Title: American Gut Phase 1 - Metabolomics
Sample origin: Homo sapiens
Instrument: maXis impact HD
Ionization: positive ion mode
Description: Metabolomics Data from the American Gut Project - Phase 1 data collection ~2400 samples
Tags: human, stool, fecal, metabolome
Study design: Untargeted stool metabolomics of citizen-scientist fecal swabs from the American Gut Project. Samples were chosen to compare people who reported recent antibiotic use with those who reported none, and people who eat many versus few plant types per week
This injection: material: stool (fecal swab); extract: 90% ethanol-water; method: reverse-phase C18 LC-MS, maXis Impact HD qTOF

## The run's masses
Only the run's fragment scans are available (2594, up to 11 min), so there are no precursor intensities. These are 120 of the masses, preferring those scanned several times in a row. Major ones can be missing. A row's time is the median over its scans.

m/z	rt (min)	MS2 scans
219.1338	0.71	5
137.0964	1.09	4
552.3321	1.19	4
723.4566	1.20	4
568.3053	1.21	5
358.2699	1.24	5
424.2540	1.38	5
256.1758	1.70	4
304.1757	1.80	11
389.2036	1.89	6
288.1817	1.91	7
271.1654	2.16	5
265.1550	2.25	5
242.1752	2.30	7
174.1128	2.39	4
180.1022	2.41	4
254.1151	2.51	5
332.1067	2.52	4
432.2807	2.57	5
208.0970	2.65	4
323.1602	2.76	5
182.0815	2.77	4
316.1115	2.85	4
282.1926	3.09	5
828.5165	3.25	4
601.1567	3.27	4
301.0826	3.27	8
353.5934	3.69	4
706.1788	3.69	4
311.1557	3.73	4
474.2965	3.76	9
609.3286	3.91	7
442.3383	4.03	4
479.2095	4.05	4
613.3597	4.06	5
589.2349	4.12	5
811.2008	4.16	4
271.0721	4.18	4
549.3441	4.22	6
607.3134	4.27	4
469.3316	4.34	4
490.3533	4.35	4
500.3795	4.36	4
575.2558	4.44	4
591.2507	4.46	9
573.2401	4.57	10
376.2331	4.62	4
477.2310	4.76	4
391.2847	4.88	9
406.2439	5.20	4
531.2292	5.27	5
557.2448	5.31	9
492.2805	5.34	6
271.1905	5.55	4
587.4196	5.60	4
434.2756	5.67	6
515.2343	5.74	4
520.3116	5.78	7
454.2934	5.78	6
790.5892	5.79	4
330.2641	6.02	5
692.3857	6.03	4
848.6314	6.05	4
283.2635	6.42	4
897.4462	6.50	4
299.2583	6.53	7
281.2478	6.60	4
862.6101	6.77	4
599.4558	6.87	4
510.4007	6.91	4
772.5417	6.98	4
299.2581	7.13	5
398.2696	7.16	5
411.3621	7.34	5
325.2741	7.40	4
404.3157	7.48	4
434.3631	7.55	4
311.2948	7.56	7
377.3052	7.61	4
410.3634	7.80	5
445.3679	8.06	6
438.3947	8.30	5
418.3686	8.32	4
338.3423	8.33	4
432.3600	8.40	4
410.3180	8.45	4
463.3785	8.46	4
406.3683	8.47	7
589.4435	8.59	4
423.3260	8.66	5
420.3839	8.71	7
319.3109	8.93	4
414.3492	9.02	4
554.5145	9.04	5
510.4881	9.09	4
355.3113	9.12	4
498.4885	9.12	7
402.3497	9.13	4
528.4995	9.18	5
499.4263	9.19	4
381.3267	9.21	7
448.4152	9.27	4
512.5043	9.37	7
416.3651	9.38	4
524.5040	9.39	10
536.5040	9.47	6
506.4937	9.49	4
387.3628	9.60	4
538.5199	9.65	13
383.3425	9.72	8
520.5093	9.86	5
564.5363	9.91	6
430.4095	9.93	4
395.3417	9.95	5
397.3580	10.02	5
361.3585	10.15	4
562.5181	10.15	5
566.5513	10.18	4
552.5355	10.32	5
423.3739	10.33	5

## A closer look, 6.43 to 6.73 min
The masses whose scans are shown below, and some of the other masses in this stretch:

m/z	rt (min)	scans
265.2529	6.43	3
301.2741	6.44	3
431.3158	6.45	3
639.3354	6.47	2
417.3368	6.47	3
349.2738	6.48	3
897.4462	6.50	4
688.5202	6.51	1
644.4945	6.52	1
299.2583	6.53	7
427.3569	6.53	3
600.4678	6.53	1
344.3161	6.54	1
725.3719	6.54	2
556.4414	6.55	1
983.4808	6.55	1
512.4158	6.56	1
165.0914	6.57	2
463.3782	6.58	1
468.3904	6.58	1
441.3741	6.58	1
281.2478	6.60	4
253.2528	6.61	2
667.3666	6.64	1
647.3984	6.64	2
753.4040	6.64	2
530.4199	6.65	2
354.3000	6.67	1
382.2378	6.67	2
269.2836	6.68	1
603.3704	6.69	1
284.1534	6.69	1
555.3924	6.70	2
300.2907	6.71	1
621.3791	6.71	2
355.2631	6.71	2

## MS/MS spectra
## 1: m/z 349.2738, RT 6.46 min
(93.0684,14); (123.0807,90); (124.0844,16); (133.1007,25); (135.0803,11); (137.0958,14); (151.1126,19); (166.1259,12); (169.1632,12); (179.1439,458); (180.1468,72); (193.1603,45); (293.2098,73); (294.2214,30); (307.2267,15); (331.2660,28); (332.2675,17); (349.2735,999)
C22H37O3+; most likely C22H36O3 as [M+H]+. No structure assigned. A better scan would help confirm this.
Structure candidates for C22H36O3 [M+H]+, most likely first:
12,15-Epoxy-13,14-dimethyleicosa-10,12,14-trienoic acid, CCCCCc1oc(C=CCCCCCCCCC(=O)O)c(C)c1C (0.13)
CCCC=Cc1oc(CCCCCCCCCCC(=O)O)c(C)c1C (0.13)
13-(5-pentylfuran-2-yl)tridec-8-enoic acid, CCCCCc1ccc(CCCCC=CCCCCCCC(=O)O)o1 (0.04)
not listed (0.70)
Assigned peaks:
349.2735 C22H37O3+ precursor
179.1439 C12H19O+
151.1126 C10H15O+
133.1007 C10H13+
123.0807 C8H11O+

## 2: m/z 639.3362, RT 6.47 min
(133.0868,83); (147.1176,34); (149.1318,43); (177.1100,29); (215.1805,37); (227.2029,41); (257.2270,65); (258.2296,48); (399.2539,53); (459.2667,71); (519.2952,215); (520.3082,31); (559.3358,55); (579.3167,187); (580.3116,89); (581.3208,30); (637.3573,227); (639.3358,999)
Ion formula probably C31H52NaO12+. A better scan would help confirm this.
Assigned peaks:
639.3358 C31H52NaO12+ precursor
257.2270 C19H29+
215.1805 C16H23+
149.1318 C11H17+
147.1176 C11H15+
133.0868 C6H13O3+

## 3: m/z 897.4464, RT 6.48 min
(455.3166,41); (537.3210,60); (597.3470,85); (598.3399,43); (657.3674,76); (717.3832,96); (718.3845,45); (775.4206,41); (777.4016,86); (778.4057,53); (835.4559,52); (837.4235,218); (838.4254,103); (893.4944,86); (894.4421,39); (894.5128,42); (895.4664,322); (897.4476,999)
Ion formula probably C43H70NaO18+. A better scan would help confirm this.

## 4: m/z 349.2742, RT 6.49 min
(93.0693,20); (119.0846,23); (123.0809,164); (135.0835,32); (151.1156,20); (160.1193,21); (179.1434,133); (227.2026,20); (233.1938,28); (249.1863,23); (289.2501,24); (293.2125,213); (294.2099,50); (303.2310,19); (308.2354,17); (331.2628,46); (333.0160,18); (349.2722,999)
C22H37O3+; most likely C22H36O3 as [M+H]+. No structure assigned.
Structure candidates for C22H36O3 [M+H]+, most likely first:
CCCC=Cc1oc(CCCCCCCCCCC(=O)O)c(C)c1C (0.41)
not listed (0.59)
Assigned peaks:
349.2722 C22H37O3+ precursor
331.2628 C22H35O2+
293.2125 C18H29O3+
179.1434 C12H19O+
123.0809 C8H11O+
93.0693 C7H9+

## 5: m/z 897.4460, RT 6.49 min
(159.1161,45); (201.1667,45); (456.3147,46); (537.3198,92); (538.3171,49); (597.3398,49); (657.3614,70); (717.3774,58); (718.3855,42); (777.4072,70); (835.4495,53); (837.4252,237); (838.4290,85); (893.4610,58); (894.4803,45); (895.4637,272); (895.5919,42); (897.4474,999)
Ion formula probably C43H70NaO18+. A better scan would help confirm this.

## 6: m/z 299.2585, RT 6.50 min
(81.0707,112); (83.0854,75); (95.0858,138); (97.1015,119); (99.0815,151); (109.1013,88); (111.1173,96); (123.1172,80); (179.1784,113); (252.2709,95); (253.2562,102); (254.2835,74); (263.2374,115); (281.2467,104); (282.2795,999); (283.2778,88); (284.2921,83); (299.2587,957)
The ion is C18H35O3+. A better scan would help confirm this.

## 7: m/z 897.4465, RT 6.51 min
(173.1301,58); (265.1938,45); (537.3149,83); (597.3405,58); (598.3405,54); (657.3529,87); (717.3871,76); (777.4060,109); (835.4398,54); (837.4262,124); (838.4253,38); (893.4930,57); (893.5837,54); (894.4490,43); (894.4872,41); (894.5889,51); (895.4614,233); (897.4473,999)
Ion formula probably C43H70NaO18+. A better scan would help confirm this.

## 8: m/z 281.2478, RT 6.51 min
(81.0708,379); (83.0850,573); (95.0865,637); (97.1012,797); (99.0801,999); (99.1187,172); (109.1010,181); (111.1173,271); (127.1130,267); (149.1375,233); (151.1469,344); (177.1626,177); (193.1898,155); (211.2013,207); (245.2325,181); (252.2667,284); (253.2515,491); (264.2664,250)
The ion is C18H33O2+.

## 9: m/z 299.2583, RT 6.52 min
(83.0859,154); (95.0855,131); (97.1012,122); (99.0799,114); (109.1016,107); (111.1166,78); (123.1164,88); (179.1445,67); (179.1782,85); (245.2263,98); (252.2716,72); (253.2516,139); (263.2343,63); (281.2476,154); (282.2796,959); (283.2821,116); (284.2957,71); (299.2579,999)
The ion is C18H35O3+. A better scan would help confirm this.

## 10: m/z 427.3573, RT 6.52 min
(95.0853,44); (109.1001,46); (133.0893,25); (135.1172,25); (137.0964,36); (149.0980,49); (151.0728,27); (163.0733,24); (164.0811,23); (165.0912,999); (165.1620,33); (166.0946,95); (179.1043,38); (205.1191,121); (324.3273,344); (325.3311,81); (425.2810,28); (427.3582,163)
Ion formula probably C29H47O2+. A better scan would help confirm this.
Assigned peaks:
427.3582 C29H47O2+ precursor
165.0912 C10H13O2+
95.0853 C7H11+

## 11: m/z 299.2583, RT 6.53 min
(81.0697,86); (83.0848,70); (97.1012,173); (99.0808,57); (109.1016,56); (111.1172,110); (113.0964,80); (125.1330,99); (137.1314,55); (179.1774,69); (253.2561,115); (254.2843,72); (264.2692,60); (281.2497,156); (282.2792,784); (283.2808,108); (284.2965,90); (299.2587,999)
The ion is C18H35O3+. A better scan would help confirm this.

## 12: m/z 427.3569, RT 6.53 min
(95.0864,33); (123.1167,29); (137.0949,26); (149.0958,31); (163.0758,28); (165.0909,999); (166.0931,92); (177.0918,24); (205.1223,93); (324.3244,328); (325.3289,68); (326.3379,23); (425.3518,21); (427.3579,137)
The ion is C29H47O2+. A better scan would help confirm this.
Structure candidates for C29H46O2 [M+H]+, most likely first:
CC(C)=CCCC(C)=CCCC(C)CCCC1(C)CCc2c(C)c(O)c(C)c(C)c2O1 (0.42)
CC(C)=CCCC(C)=CCCC(C)=CCCC(C)CCc1c(C)c(O)c(C)c(C)c1O (0.06)
not listed (0.52)
Assigned peaks:
205.1223 C13H17O2+
165.0909 C10H13O2+

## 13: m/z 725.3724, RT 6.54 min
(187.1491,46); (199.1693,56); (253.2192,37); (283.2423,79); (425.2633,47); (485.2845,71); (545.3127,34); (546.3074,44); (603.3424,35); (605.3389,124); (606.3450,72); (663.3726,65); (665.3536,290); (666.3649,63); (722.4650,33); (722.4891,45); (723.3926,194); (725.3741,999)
Ion formula probably C35H58NaO14+. A better scan would help confirm this.

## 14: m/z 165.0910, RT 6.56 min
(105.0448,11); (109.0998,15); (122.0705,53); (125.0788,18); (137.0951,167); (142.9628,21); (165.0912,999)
Ion formula probably C10H13O2+. Possibly formed in the source.

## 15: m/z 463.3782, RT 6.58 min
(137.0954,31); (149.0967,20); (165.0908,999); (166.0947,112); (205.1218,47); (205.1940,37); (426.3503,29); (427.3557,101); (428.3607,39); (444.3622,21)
C29H51O4+; most likely C29H50O4 as [M+H]+. No structure assigned. Class: Prenol lipids.
Structure candidates for C29H50O4 [M+H]+, most likely first:
Cc1c(C)c2c(c(C)c1O)CCC(C)(CCCC(C)CCCC(C)(O)CCCC(C)(C)O)O2 (0.48)
Cc1c(C)c2c(c(C)c1O)CCC(C)(CCCC(C)CC(O)CC(C)CCCC(C)(C)O)O2 (0.04)
not listed (0.48)
Assigned peaks:
205.1218 C13H17O2+
165.0908 C10H13O2+

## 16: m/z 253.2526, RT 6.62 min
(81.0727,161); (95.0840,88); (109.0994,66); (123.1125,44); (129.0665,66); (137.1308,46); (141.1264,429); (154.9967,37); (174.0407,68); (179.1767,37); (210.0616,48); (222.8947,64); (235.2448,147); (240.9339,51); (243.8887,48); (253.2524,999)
The ion is C17H33O+. A better scan would help confirm this.

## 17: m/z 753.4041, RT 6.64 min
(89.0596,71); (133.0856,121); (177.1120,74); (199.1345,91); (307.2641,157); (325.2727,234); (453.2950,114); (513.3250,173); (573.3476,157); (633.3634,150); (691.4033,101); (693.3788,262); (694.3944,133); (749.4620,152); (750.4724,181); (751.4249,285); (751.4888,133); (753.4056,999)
Fragments with one fitting formula: 133.0856 C6H13O3+, 89.0596 C4H9O2+. Commonly read as 133.0856 (polyethylene glycol unit), 89.0596 (polyethylene glycol unit), though other structures fit. No confident formula. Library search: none.

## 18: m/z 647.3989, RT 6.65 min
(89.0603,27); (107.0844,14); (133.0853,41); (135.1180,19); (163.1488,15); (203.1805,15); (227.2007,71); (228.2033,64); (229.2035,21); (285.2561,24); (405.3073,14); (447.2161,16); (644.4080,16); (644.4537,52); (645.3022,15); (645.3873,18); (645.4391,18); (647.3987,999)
Fragments with one fitting formula: 163.1488 C12H19+, 89.0603 C4H9O2+. Commonly read as 89.0603 (polyethylene glycol unit), though other structures fit. No confident formula. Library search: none.

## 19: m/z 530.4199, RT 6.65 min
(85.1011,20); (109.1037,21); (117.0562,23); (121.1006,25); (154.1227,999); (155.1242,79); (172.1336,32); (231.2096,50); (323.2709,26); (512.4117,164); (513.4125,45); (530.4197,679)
[M+H]+ of C33H55NO4, probably CC(CCC(=O)NCC1(CC(=O)O)CCCCC1)C1CCC2C3CCC4CC(O)CCC4(C)C3CCC12C.
Structure candidates for C33H55NO4 [M+H]+, most likely first:
CC(CCC(=O)NCC1(CC(=O)O)CCCCC1)C1CCC2C3CCC4CC(O)CCC4(C)C3CCC12C (0.71)
not listed (0.29)
Assigned peaks:
530.4197 C33H56NO4+ precursor
512.4117 C33H54NO3+
154.1227 C9H16NO+

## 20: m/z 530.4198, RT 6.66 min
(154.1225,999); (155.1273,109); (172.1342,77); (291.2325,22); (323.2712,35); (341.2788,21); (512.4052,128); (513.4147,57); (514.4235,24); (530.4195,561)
Ion formula probably C33H56NO4+. A better scan would help confirm this.
Assigned peaks:
530.4195 C33H56NO4+ precursor
172.1342 C9H18NO2+
154.1225 C9H16NO+

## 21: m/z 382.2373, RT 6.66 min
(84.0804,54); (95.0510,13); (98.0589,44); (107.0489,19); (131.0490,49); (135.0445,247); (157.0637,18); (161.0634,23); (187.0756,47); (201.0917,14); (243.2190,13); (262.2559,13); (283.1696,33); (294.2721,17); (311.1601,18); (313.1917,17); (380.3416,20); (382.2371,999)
C24H32NO3+; most likely C24H31NO3 as [M+H]+. No structure assigned.
Assigned peaks:
382.2371 C24H32NO3+ precursor
283.1696 C19H23O2+
201.0917 C13H13O2+
187.0756 C12H11O2+
135.0445 C8H7O2+
131.0490 C9H7O+
107.0489 C7H7O+
84.0804 C5H10N+

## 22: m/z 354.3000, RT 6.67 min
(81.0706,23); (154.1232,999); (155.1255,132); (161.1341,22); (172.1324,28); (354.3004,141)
Fragments with one fitting formula: 154.1232 C9H16NO+. Formula candidates: C21H40NO3+ 0.24. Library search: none.

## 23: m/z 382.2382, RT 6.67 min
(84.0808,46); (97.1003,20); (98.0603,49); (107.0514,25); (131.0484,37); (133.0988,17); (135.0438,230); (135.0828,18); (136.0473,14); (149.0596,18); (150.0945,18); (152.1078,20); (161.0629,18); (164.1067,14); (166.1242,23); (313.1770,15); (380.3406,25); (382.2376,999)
C24H32NO3+; most likely C24H31NO3 as [M+H]+. No structure assigned.
Structure candidates for C24H31NO3 [M+H]+, most likely first:
CC1(C)CC(CCNCc2ccc3c(c2)OCO3)(Cc2ccccc2)CCO1 (0.15)
O=C(C=CC=CCCCC=CCc1ccc2c(c1)OCO2)NC1CCCCC1 (0.07)
CC(C)C1CC(CCNCc2ccc3c(c2)OCO3)(c2ccccc2)CCO1 (0.04)
not listed (0.74)
Assigned peaks:
382.2376 C24H32NO3+ precursor
164.1067 C10H14NO+
152.1078 C9H14NO+
149.0596 C9H9O2+
135.0438 C8H7O2+
131.0484 C9H7O+
98.0603 C5H8NO+
84.0808 C5H10N+

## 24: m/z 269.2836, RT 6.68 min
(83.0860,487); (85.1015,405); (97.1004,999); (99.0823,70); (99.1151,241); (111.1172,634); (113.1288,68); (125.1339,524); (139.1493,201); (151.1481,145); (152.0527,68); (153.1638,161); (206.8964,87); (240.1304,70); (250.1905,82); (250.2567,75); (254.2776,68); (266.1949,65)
Fragments with one fitting formula: 153.1638 C11H21+, 111.1172 C8H15+, 85.1015 C6H13+, 83.0860 C6H11+. No confident formula. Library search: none.

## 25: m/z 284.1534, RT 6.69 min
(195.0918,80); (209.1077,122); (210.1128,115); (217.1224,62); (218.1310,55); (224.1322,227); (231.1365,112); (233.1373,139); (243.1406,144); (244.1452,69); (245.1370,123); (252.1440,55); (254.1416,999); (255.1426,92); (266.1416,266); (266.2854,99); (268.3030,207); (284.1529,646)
Mass differences fit C2H4O2 to 224.1322. Formula candidates: C14H23ClN3O+ 0.09. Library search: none.

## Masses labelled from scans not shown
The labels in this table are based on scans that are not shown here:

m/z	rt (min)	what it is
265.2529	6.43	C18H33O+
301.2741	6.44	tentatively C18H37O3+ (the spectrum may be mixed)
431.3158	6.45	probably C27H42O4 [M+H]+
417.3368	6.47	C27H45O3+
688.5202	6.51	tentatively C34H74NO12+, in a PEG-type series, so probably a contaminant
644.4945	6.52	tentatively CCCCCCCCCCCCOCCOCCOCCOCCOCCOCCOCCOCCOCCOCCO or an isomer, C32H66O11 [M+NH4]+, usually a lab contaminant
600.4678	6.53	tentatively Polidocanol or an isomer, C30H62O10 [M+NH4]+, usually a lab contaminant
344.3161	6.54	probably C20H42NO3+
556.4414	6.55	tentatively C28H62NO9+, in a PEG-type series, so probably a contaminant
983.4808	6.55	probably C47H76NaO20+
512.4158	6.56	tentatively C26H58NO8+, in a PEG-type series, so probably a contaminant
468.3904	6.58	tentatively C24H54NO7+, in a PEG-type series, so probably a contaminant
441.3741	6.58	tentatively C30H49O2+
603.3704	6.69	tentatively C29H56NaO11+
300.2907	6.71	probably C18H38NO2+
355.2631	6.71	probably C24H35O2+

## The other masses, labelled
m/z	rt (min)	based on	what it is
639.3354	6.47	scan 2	tentatively C31H52NaO12+
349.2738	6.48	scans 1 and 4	probably C22H36O3 [M+H]+
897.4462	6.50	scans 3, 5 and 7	tentatively C43H70NaO18+
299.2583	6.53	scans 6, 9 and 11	probably C18H35O3+
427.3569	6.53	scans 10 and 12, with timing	probably [M+H-2H2O]+ of the molecule that gives 463.3782 (C29H50O4)
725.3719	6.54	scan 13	tentatively C35H58NaO14+
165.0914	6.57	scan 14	tentatively C10H13O2+
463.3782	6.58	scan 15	probably C29H50O4 [M+H]+
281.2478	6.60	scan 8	probably C18H33O2+
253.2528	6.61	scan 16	probably C17H33O+
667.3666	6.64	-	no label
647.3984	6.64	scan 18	no label
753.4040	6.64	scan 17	no label
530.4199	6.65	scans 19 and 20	likely CC(CCC(=O)NCC1(CC(=O)O)CCCCC1)C1CCC2C3CCC4CC(O)CCC4(C)C3CCC12C, C33H55NO4 [M+H]+
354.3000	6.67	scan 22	no label
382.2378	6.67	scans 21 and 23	probably C24H31NO3 [M+H]+
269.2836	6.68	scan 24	no label
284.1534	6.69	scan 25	no label
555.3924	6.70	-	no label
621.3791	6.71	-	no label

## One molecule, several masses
- At 6.58 min, 2 masses probably come from one molecule, C29H50O4: 463.3782 [M+H]+ and 427.3569 [M+H-2H2O]+.